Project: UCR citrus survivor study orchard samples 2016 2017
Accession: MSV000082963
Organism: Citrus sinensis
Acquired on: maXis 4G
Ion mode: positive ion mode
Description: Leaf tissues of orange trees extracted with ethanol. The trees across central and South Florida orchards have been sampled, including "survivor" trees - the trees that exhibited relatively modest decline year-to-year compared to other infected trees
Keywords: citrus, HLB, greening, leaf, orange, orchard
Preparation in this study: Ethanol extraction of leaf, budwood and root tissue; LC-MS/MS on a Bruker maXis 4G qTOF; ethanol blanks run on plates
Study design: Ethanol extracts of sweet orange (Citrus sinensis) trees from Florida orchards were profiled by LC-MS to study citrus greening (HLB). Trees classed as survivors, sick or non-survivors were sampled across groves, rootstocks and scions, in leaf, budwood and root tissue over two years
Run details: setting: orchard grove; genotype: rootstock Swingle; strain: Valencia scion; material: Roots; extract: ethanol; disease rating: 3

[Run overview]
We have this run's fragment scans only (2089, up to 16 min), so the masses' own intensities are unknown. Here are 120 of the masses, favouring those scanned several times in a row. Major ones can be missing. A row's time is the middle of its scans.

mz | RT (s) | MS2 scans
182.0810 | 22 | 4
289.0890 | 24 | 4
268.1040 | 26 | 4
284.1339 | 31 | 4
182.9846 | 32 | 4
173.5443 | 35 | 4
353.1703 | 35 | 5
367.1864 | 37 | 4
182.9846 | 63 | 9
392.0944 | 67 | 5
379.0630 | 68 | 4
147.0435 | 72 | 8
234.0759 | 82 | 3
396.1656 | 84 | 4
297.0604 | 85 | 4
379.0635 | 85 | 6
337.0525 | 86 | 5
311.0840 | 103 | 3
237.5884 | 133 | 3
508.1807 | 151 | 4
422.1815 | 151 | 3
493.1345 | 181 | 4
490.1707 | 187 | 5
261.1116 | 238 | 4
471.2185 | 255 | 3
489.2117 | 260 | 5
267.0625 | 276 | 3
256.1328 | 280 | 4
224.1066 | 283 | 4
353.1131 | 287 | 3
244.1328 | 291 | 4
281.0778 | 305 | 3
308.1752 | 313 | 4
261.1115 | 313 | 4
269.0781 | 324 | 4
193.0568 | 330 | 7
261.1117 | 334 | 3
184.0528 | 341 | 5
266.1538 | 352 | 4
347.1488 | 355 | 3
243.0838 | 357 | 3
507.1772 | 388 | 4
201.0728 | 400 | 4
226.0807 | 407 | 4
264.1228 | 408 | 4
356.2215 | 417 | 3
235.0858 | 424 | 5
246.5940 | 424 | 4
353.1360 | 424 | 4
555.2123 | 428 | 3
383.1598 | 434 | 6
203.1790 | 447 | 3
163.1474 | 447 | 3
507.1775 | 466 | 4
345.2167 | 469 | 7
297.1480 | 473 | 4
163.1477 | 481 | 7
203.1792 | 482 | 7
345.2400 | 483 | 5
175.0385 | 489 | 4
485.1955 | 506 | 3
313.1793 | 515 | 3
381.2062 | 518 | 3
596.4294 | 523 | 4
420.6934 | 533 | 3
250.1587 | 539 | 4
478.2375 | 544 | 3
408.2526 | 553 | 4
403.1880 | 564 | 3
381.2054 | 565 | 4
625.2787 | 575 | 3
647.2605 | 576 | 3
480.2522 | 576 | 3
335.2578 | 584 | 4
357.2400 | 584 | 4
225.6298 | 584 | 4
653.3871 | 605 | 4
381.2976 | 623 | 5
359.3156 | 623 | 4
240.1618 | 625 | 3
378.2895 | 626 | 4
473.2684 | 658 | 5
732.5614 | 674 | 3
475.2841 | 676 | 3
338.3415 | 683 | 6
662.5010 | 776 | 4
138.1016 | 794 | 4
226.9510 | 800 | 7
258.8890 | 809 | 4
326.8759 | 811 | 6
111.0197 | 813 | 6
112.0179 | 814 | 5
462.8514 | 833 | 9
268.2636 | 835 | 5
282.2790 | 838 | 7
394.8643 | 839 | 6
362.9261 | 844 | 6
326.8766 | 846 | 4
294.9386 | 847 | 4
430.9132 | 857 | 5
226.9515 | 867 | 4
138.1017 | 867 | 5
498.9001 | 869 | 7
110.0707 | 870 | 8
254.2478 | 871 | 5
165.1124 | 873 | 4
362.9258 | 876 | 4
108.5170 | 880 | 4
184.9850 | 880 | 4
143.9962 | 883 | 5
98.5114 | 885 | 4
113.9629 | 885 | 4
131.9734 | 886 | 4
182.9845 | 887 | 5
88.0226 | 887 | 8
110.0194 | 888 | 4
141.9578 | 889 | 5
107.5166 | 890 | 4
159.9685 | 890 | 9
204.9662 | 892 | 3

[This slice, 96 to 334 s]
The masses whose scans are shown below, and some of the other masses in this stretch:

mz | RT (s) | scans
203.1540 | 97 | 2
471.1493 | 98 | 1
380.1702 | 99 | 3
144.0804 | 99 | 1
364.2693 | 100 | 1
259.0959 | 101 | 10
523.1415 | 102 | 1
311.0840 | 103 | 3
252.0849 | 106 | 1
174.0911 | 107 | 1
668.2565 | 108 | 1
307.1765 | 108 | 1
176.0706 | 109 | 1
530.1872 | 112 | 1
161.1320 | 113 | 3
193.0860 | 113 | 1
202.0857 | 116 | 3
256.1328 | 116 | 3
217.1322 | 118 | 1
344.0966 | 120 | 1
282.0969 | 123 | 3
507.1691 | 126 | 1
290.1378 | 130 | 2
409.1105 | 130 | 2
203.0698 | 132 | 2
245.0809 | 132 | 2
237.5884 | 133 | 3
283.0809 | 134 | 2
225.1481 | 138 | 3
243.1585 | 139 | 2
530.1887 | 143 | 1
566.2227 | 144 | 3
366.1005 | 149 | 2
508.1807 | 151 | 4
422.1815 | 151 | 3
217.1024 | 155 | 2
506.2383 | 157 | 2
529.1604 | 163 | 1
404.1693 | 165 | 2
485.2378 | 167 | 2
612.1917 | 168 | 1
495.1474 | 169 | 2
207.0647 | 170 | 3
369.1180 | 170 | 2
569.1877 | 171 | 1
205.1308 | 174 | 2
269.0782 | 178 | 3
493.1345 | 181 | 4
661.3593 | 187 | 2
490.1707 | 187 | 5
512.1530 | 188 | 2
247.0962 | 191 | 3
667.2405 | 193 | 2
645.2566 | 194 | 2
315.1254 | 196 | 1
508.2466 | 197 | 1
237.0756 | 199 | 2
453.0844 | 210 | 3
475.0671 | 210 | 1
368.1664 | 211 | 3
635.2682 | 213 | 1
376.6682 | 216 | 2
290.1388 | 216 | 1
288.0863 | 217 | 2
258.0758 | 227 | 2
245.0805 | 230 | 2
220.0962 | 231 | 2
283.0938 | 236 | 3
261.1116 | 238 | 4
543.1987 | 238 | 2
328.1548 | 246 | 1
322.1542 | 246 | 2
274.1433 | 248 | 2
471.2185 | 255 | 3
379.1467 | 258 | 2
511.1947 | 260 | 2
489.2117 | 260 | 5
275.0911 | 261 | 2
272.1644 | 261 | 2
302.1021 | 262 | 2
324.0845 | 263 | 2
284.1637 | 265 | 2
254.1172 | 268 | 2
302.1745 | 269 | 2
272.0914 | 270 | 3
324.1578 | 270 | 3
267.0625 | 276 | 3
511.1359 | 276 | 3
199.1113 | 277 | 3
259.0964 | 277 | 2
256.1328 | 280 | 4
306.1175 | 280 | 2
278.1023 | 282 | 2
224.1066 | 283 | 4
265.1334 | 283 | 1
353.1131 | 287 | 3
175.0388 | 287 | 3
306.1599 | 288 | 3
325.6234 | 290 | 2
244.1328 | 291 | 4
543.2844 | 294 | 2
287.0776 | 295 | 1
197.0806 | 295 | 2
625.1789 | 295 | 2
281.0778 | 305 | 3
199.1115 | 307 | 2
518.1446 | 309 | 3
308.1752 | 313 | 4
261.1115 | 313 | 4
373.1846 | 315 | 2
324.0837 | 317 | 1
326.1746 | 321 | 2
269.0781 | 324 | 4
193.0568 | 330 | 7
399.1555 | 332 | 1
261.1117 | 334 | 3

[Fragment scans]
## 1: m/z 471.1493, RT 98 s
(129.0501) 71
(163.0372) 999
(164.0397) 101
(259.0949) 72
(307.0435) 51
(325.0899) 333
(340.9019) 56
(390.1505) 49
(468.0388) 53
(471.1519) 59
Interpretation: Best ion formula, uncertain: C21H27O12+.
Peaks:
471.1519: C21H27O12+ (precursor)
325.0899: C15H17O8+ (C6H10O4 lost)
307.0435: C14H11O8+ (C7H16O4 lost)
259.0949: C15H15O4+
163.0372: C9H7O3+
Candidates for C21H26O12 [M+H]+, with the chance of each:
CC1OC(OCC2OC(Oc3ccc4ccc(=O)oc4c3)C(O)C(O)C2O)C(O)C(O)C1O 0.13
CC1OC(OC2C(Oc3ccc4ccc(=O)oc4c3)OC(CO)C(O)C2O)C(O)C(O)C1O 0.07
none of these 0.80

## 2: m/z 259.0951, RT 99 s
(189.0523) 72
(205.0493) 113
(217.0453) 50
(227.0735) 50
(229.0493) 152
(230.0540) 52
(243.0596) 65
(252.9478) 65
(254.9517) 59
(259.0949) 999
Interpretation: Best ion formula, uncertain: C15H15O4+.

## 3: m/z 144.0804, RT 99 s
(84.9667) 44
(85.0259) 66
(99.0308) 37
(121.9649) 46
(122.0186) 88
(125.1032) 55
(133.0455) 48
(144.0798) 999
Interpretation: Best ion formula, uncertain: C10H10N+. A better scan would help confirm this.

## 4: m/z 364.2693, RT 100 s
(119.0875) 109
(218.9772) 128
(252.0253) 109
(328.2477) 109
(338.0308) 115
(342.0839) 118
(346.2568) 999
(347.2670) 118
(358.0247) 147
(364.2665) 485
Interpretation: Ion C18H38NO6+, likely [M+H]+ of C18H37NO6; structure open. A better scan would help confirm this.
Peaks:
364.2665: C18H38NO6+ (precursor)
346.2568: C18H36NO5+ (H2O lost)
328.2477: C18H34NO4+ (2 H2O lost)
Candidates for C18H37NO6 [M+H]+, with the chance of each:
OCCCC(O)CCCCCCCCC(O)C1NC(CO)C(O)C1O 0.10
OCCCC(O)C(O)CCCCCCCCC1NC(CO)C(O)C1O 0.04
OCCCCC(O)CCCCCCCC(O)C1NC(CO)C(O)C1O (in silico) 0.04
none of these 0.82

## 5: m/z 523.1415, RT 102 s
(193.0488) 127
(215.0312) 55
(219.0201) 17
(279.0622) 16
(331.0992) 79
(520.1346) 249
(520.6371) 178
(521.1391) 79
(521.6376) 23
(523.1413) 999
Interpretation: Composition C22H28NaO13+; not identified further.

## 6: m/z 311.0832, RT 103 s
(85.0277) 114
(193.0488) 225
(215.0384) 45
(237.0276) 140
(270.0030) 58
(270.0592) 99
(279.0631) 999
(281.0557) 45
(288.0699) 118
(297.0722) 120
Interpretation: Reads as metal adduct ion.

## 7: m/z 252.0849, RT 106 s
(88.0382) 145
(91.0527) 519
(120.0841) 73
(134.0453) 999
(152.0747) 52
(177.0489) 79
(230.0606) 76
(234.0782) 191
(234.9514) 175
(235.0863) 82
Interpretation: [M+H]+ of C12H13NO5; a weak lead is Phenylacetylaspartic acid, O=C(O)CC(NC(=O)Cc1ccccc1)C(=O)O or something close to it. Class: Carboxylic acids and derivatives.
Peaks:
134.0453: C4H8NO4+ (C8H6O lost)
91.0527: C7H7+ (C5H7NO5 lost)
88.0382: C3H6NO2+ (C9H8O3 lost)
Candidates for C12H13NO5 [M+H]+, with the chance of each:
Phenylacetylaspartic acid, O=C(O)CC(NC(=O)Cc1ccccc1)C(=O)O 0.43
none of these 0.57

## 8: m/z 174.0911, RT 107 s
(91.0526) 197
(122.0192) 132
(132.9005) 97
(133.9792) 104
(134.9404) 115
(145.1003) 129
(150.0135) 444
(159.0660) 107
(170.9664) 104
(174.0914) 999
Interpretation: Best ion formula, uncertain: C11H12NO+. A better scan would help confirm this.

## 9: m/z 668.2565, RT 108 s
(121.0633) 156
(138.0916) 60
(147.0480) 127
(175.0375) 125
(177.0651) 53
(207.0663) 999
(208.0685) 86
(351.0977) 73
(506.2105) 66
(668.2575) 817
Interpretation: Best ion formula, uncertain: C31H42NO15+. A better scan would help confirm this.
Peaks:
668.2575: C31H42NO15+ (precursor)
351.0977: C24H15O3+
175.0375: C10H7O3+
138.0916: C8H12NO+
121.0633: C8H9O+

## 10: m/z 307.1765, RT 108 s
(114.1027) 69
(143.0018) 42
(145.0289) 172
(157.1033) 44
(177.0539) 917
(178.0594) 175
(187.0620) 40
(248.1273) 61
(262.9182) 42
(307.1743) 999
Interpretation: [M+H]+ of C15H22N4O3; probably Feruloyl agmatine, COc1cc(C=CC(=O)NCCCCNC(=N)N)ccc1O or a near isomer. Class: Cinnamic acids and derivatives.
Peaks:
307.1743: C15H23N4O3+ (precursor)
248.1273: C14H18NO3+ (CH5N3 lost)
177.0539: C10H9O3+ (C5H14N4 lost)
145.0289: C9H5O2+ (C6H18N4O lost)
114.1027: C5H12N3+ (C10H11NO3 lost)
Candidates for C15H22N4O3 [M+H]+, with the chance of each:
Feruloyl agmatine, COc1cc(C=CC(=O)NCCCCNC(=N)N)ccc1O 0.43
none of these 0.57

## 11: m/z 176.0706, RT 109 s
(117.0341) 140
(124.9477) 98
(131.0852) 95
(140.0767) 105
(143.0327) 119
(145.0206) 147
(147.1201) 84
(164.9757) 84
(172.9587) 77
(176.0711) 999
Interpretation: Composition C10H10NO2+; not identified further. A better scan would help confirm this.

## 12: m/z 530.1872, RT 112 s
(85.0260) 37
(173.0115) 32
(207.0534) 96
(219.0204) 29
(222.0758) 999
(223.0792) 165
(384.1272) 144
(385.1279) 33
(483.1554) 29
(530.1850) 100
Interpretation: Ion C23H32NO13+, likely [M+H]+ of C23H31NO13; structure open.
Peaks:
530.1850: C23H32NO13+ (precursor)
384.1272: C17H22NO9+ (C6H10O4 lost)
222.0758: C11H12NO4+

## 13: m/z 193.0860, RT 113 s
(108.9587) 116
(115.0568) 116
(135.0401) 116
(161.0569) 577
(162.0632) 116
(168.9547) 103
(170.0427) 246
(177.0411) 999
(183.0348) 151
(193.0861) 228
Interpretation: Ion C11H13O3+, likely [M+H]+ of C11H12O3; structure open.

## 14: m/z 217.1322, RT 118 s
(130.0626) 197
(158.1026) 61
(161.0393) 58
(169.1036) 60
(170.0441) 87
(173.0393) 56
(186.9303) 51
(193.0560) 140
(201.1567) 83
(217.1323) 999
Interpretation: Best ion formula, uncertain: C13H17N2O+. A better scan would help confirm this.

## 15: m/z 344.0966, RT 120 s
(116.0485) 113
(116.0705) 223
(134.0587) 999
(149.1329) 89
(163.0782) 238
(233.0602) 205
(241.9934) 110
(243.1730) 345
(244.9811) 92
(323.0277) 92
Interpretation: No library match. No confident formula. By mass alone: 116.0705 C5H10NO2+.

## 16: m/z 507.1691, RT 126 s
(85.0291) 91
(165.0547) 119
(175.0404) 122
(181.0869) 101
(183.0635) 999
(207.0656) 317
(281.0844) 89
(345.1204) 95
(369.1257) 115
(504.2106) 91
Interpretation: Best ion formula, uncertain: C21H31O14+.
Peaks:
281.0844: C10H17O9+
207.0656: C11H11O4+
183.0635: C9H11O4+
181.0869: C10H13O3+
165.0547: C9H9O3+
85.0291: C4H5O2+
Candidates for C21H30O14 [M+H]+, with the chance of each:
Echisoside, COc1cc(O)c(C(C)=O)c(OC2OC(COC3OC(CO)C(O)C(O)C3O)C(O)C(O)C2O)c1 0.10
none of these 0.90

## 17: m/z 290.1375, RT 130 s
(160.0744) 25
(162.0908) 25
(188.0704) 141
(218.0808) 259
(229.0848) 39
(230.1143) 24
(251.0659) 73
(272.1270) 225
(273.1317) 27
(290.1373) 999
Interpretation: Ion C16H20NO4+, likely [M+H]+ of C16H19NO4; structure open. Class: Quinolines and derivatives.
Peaks:
290.1373: C16H20NO4+ (precursor)
272.1270: C16H18NO3+ (H2O lost)
229.0848: C14H13O3+ (C2H7NO lost)
218.0808: C12H12NO3+ (C4H8O lost)
188.0704: C11H10NO2+ (C5H10O2 lost)
162.0908: C10H12NO+ (C6H8O3 lost)
160.0744: C10H10NO+ (C6H10O3 lost)
Candidates for C16H19NO4 [M+H]+, with the chance of each:
Balfourodine, COc1cccc2c(=O)c3c(n(C)c12)OC(C(C)(C)O)C3 0.12
COc1cccc2c3c(c(=O)n(C)c12)CC(C(C)(C)O)O3 0.12
COc1c2c(nc3c(OC)cccc13)OC(C)(C)C(O)C2 0.07
COc1c2c(nc3c(OC)cccc13)OC(C(C)(C)O)C2 0.04
none of these 0.65

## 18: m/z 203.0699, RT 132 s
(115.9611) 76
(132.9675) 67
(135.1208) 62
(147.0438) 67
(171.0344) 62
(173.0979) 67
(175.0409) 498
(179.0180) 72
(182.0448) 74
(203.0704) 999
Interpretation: Composition C12H11O3+; not identified further. A better scan would help confirm this.

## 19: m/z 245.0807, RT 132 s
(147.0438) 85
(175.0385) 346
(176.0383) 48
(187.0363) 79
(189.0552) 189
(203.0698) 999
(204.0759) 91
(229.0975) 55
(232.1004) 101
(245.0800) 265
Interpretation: Composition C14H13O4+; not identified further. Class: Coumarins and derivatives.
Peaks:
245.0800: C14H13O4+ (precursor)
203.0698: C12H11O3+ (C2H2O lost)
189.0552: C11H9O3+ (C3H4O lost)
175.0385: C10H7O3+ (C4H6O lost)
147.0438: C9H7O2+ (C5H6O2 lost)
Candidates, with the chance of each:
Khellactone, CC1(C)Oc2ccc3ccc(=O)oc3c2C(O)C1O as [M+H-H2O]+ 0.24
(2-oxo-8-prop-2-enylchromen-7-yl) acetate, C=CCc1c(OC(C)=O)ccc2ccc(=O)oc12 as [M+H]+ 0.05
none of these 0.71

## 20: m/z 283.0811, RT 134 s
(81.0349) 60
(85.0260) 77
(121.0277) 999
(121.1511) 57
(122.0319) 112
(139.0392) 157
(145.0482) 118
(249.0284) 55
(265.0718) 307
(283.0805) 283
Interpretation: Ion C13H15O7+, likely [M+H]+ of C13H14O7; structure open. A better scan would help confirm this.
Peaks:
283.0805: C13H15O7+ (precursor)
265.0718: C13H13O6+ (H2O lost)
145.0482: C6H9O4+ (C7H6O3 lost)
139.0392: C7H7O3+ (C6H8O4 lost)
121.0277: C7H5O2+ (C6H10O5 lost)

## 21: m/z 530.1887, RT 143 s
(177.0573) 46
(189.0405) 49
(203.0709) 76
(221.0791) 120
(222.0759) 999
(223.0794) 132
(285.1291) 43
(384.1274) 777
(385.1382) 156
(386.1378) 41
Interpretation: Ion C23H32NO13+, likely [M+H]+ of C23H31NO13; structure open.
Peaks:
384.1274: C17H22NO9+ (C6H10O4 lost)
222.0759: C11H12NO4+
221.0791: C12H13O4+
203.0709: C12H11O3+

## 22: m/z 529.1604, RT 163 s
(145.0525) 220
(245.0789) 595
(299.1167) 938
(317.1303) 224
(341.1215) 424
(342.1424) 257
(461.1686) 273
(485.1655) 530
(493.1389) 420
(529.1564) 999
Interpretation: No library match. No confident formula. Losses from the precursor: 2 H2O to 493.1389.

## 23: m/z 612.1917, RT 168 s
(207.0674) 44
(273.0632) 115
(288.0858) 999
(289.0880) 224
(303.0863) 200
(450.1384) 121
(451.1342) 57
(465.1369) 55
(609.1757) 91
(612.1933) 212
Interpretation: Ion C27H34NO15+, likely [M+H]+ of C27H33NO15; structure open.
Peaks:
612.1933: C27H34NO15+ (precursor)
465.1369: C22H25O11+ (C5H9NO4 lost)
451.1342: C25H23O8+
450.1384: C21H24NO10+ (C6H10O5 lost)
303.0863: C16H15O6+
288.0858: C15H14NO5+

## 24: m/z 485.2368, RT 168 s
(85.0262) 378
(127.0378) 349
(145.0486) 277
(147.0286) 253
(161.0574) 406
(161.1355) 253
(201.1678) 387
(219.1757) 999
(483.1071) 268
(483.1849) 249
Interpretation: Best ion formula, uncertain: C24H37O10+. Much of the strong signal is not assigned to this ion.

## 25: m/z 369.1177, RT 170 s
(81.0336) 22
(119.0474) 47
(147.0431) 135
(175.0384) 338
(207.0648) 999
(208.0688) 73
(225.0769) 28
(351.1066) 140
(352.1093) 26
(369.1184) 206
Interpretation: Composition C17H21O9+; not identified further. Class: Cinnamic acids and derivatives.
Peaks:
369.1184: C17H21O9+ (precursor)
351.1066: C17H19O8+ (H2O lost)
207.0648: C11H11O4+ (C6H10O5 lost)
175.0384: C10H7O3+ (C7H14O6 lost)
147.0431: C9H7O2+
119.0474: C8H7O+

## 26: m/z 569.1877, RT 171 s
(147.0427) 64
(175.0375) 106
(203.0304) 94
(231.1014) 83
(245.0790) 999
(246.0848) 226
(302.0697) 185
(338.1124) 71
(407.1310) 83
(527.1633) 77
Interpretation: Ion C26H33O14+, likely [M+H]+ of C26H32O14; structure open.
Peaks:
407.1310: C20H23O9+ (C6H10O5 lost)
245.0790: C14H13O4+
231.1014: C14H15O3+
175.0375: C10H7O3+
147.0427: C9H7O2+

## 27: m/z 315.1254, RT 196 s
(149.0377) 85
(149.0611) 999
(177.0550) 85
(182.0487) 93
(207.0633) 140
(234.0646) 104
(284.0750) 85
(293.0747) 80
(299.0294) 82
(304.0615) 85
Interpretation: Best ion formula, uncertain: C18H19O5+. A better scan would help confirm this.

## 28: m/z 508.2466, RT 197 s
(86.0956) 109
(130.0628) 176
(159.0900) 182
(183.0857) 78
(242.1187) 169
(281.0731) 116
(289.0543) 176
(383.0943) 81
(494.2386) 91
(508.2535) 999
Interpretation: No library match. No confident formula. By mass alone: 86.0956 C5H12N+. Often a marker: 86.0956 (leucine or isoleucine immonium); isomers are possible.

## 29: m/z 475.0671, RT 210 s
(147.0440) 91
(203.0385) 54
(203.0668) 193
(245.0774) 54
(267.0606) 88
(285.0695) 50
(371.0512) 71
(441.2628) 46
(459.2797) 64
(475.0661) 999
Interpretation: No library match. No confident formula.

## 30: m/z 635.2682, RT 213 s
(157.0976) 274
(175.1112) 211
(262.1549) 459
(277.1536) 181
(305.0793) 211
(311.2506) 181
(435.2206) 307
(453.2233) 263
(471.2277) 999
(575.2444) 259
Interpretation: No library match. No confident formula. Losses from the precursor: C2H4O2 to 575.2444.

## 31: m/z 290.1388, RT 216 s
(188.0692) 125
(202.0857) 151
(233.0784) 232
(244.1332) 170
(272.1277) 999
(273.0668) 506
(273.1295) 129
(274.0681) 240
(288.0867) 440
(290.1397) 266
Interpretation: Ion C16H20NO4+, likely [M+H]+ of C16H19NO4; structure open.
Peaks:
290.1397: C16H20NO4+ (precursor)
272.1277: C16H18NO3+ (H2O lost)
244.1332: C15H18NO2+ (CH2O2 lost)
233.0784: C13H13O4+ (C3H7N lost)
202.0857: C12H12NO2+ (C4H8O2 lost)
188.0692: C11H10NO2+ (C5H10O2 lost)

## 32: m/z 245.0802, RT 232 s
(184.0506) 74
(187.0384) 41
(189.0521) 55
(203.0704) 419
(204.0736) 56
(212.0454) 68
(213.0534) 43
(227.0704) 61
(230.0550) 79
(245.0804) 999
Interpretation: Ion C14H13O4+, likely [M+H]+ of C14H12O4; structure open.
Peaks:
245.0804: C14H13O4+ (precursor)
227.0704: C14H11O3+ (H2O lost)
213.0534: C13H9O3+ (CH4O lost)
203.0704: C12H11O3+ (C2H2O lost)
187.0384: C11H7O3+ (C3H6O lost)
Candidates for C14H12O4 [M+H]+, with the chance of each:
7-methoxy-8-[(E)-3-oxobut-1-enyl]chromen-2-one, COc1ccc2ccc(=O)oc2c1C=CC(C)=O 0.12
Suberenone, COc1cc2oc(=O)ccc2cc1C=CC(C)=O 0.07
none of these 0.81

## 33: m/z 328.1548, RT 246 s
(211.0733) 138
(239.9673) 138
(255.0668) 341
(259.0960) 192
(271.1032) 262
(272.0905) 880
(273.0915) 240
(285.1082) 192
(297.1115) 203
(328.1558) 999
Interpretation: Best ion formula, uncertain: C19H22NO4+.

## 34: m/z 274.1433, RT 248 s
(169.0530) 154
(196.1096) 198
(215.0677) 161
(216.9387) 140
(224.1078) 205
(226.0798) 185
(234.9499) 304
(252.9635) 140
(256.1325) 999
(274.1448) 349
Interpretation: Composition C16H20NO3+; not identified further.
Peaks:
274.1448: C16H20NO3+ (precursor)
256.1325: C16H18NO2+ (H2O lost)
224.1078: C15H14NO+
215.0677: C13H11O3+ (C3H9N lost)
196.1096: C14H14N+ (C2H6O3 lost)

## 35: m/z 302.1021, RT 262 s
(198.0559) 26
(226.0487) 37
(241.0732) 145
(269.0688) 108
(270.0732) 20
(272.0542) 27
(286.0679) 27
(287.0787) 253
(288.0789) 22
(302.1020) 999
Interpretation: Ion C16H16NO5+, likely [M+H]+ of C16H15NO5; structure open. Class: Quinolines and derivatives.
Peaks:
302.1020: C16H16NO5+ (precursor)
286.0679: C15H12NO5+ (CH4 lost)
272.0542: C14H10NO5+ (C2H6 lost)
226.0487: C13H8NO3+ (C3H8O2 lost)
198.0559: C12H8NO2+ (C4H8O3 lost)
Candidates for C16H15NO5 [M+H]+, with the chance of each:
Citpressine I, COc1cc(O)c2c(=O)c3ccc(O)c(OC)c3n(C)c2c1 0.15
grandisine I, COc1cc(O)c2c(=O)c3ccc(OC)c(O)c3n(C)c2c1 0.05
none of these 0.80

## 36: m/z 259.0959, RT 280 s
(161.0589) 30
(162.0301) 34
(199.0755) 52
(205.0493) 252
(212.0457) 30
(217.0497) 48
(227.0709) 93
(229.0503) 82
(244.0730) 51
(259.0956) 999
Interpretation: Composition C15H15O4+; not identified further.
Peaks:
259.0956: C15H15O4+ (precursor)
229.0503: C13H9O4+ (C2H6 lost)
227.0709: C14H11O3+ (CH4O lost)
217.0497: C12H9O4+ (C3H6 lost)
205.0493: C11H9O4+ (C4H6 lost)
199.0755: C13H11O2+ (C2H4O2 lost)
161.0589: C10H9O2+ (C5H6O2 lost)

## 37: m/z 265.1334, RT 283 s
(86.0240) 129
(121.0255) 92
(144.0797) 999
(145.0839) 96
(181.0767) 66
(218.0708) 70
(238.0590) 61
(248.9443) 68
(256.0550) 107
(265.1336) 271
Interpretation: Best ion formula, uncertain: C17H17N2O+.
Peaks:
265.1336: C17H17N2O+ (precursor)
181.0767: C12H9N2+ (C5H8O lost)
144.0797: C10H10N+ (C7H7NO lost)
Candidates for C17H16N2O [M+H]+, with the chance of each:
N-[2-(1H-indol-3-yl)ethyl]benzamide, O=C(NCCc1c[nH]c2ccccc12)c1ccccc1 0.29
none of these 0.71

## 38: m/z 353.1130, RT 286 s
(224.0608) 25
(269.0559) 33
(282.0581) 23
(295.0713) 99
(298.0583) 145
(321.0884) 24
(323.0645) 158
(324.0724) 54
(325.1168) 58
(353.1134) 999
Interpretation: Best ion formula, uncertain: C19H17N2O5+.
Peaks:
353.1134: C19H17N2O5+ (precursor)
325.1168: C18H17N2O4+ (CO lost)
323.0645: C17H11N2O5+ (C2H6 lost)
321.0884: C18H13N2O4+ (CH4O lost)
295.0713: C16H11N2O4+ (C3H6O lost)
269.0559: C14H9N2O4+ (C5H8O lost)

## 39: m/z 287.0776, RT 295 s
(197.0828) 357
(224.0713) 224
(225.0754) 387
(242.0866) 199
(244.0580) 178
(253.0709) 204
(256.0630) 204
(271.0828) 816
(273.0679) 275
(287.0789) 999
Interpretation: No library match. Ranked ion formulas (unconfirmed): C13H11N4O4+ 0.15.

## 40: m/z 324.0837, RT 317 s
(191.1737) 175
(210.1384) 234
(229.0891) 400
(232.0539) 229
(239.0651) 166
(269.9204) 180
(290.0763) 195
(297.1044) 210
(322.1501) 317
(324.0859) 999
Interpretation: Composition C16H15NNaO5+; not identified further. Another ion of the same compound would help confirm this. Much of the strong signal is not assigned to this ion.

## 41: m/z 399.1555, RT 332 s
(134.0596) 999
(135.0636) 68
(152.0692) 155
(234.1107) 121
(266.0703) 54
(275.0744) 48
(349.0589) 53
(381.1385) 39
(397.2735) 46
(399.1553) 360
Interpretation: Best ion formula, uncertain: C21H23N2O6+.
Peaks:
399.1553: C21H23N2O6+ (precursor)
234.1107: C13H16NO3+ (C8H7NO3 lost)
152.0692: C8H10NO2+
134.0596: C8H8NO+

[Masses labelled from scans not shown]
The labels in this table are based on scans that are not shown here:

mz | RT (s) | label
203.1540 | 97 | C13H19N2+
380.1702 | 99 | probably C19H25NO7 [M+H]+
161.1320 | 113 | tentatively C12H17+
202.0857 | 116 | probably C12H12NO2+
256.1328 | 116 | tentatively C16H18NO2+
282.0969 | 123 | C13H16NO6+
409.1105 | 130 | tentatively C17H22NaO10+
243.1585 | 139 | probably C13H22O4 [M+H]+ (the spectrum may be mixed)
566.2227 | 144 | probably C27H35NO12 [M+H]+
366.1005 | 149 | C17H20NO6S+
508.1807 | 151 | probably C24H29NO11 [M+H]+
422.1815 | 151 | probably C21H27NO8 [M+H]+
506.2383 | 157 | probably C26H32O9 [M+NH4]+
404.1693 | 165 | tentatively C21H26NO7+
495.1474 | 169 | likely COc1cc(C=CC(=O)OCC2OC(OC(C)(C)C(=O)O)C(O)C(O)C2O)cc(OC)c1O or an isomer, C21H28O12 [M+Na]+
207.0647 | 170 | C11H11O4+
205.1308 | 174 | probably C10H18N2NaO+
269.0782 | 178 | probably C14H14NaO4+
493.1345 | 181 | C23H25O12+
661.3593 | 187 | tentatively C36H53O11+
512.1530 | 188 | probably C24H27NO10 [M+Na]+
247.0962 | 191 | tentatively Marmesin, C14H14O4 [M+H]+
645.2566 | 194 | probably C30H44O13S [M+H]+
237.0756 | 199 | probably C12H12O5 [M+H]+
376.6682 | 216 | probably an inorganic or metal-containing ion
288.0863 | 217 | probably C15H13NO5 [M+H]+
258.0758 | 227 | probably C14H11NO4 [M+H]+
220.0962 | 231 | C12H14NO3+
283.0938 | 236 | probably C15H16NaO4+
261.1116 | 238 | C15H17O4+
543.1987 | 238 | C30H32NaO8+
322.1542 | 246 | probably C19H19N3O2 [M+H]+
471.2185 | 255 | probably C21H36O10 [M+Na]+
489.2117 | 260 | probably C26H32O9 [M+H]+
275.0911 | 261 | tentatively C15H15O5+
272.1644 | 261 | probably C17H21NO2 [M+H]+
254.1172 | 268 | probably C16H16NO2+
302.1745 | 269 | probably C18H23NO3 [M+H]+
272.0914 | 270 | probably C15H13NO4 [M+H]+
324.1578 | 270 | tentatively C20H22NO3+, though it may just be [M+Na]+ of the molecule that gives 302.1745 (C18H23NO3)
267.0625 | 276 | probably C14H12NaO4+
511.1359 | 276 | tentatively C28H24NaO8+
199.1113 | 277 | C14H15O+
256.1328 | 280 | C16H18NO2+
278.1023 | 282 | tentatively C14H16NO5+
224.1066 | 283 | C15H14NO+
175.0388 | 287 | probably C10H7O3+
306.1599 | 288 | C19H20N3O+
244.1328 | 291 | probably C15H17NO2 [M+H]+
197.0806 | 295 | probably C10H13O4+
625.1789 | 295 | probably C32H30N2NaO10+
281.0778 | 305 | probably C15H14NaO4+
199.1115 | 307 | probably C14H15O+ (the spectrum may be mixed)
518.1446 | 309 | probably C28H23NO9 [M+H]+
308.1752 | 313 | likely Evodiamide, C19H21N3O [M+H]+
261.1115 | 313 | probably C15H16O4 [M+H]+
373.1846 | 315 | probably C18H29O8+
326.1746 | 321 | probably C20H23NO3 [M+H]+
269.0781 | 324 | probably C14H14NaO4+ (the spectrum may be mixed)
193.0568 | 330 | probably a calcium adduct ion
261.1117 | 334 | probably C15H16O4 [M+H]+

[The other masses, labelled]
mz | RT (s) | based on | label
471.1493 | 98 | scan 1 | tentatively C21H27O12+
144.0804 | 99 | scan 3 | tentatively C10H10N+
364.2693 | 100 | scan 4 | probably C18H37NO6 [M+H]+
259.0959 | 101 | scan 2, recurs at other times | tentatively C15H15O4+ (perhaps background, or a peak's tail)
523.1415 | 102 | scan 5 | probably C22H28NaO13+
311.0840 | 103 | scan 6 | probably a metal adduct ion
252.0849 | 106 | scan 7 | tentatively Phenylacetylaspartic acid or an isomer, C12H13NO5 [M+H]+
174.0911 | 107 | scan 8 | tentatively C11H12NO+
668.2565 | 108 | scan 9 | tentatively C31H42NO15+
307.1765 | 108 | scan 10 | likely Feruloyl agmatine or an isomer, C15H22N4O3 [M+H]+
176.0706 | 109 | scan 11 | probably C10H10NO2+
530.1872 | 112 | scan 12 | probably C23H31NO13 [M+H]+
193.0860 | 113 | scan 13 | probably C11H12O3 [M+H]+
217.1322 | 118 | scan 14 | tentatively C13H17N2O+
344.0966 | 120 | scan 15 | unknown
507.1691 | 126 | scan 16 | tentatively C21H31O14+
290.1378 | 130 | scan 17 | probably C16H19NO4 [M+H]+
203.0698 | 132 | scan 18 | probably C12H11O3+
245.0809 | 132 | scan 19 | C14H13O4+
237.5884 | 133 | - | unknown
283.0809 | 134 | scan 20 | probably C13H14O7 [M+H]+
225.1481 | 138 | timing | probably [M+H-H2O]+ of the molecule that gives 243.1585 (C13H22O4)
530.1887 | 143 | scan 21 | probably C23H31NO13 [M+H]+
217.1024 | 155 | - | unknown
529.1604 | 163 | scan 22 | unknown
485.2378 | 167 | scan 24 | tentatively C24H37O10+ (the spectrum may be mixed)
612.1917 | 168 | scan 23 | probably C27H33NO15 [M+H]+
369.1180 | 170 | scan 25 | C17H21O9+
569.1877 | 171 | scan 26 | probably C26H32O14 [M+H]+
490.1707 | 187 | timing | probably [M+H]+ of the molecule that gives 512.1530 (C24H27NO10)
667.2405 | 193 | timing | probably [M+Na]+ of the molecule that gives 645.2566 (C30H44O13S)
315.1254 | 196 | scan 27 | tentatively C18H19O5+
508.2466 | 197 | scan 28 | unknown
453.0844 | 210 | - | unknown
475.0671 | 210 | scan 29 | unknown
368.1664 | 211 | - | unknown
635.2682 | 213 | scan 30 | unknown
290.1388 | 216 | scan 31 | probably C16H19NO4 [M+H]+
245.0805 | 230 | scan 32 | probably C14H12O4 [M+H]+
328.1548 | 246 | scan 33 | tentatively C19H22NO4+
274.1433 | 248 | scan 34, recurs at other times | C16H20NO3+ (perhaps background, or a peak's tail)
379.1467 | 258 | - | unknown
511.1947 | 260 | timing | probably [M+Na]+ of the molecule that gives 489.2117 (C26H32O9)
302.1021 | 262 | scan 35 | probably C16H15NO5 [M+H]+
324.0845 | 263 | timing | probably [M+Na]+ of the molecule that gives 302.1021 (C16H15NO5)
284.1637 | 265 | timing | probably [M+H-H2O]+ of the molecule that gives 302.1745 (C18H23NO3)
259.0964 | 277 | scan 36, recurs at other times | C15H15O4+ (perhaps background, or a peak's tail)
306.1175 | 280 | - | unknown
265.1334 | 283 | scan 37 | tentatively C17H17N2O+
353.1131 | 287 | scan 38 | tentatively C19H17N2O5+
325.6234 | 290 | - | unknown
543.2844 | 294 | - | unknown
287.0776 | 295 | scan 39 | unknown
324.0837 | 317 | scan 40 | probably C16H15NNaO5+ (the spectrum may be mixed)
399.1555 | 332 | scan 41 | tentatively C21H23N2O6+

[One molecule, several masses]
- At 139 s, 2 masses probably come from one molecule, C13H22O4: 243.1585 [M+H]+ and 225.1481 [M+H-H2O]+.
- At 188 s, 2 masses probably come from one molecule, C24H27NO10: 512.1530 [M+Na]+ and 490.1707 [M+H]+.
- At 194 s, 2 masses probably come from one molecule, C30H44O13S: 645.2566 [M+H]+ and 667.2405 [M+Na]+.
- At 260 s, 2 masses probably come from one molecule, C26H32O9: 489.2117 [M+H]+ and 511.1947 [M+Na]+.
- At 262 s, 2 masses probably come from one molecule, C16H15NO5: 302.1021 [M+H]+ and 324.0845 [M+Na]+.
- At 269 s, 2 masses probably come from one molecule, C18H23NO3: 302.1745 [M+H]+ and 284.1637 [M+H-H2O]+.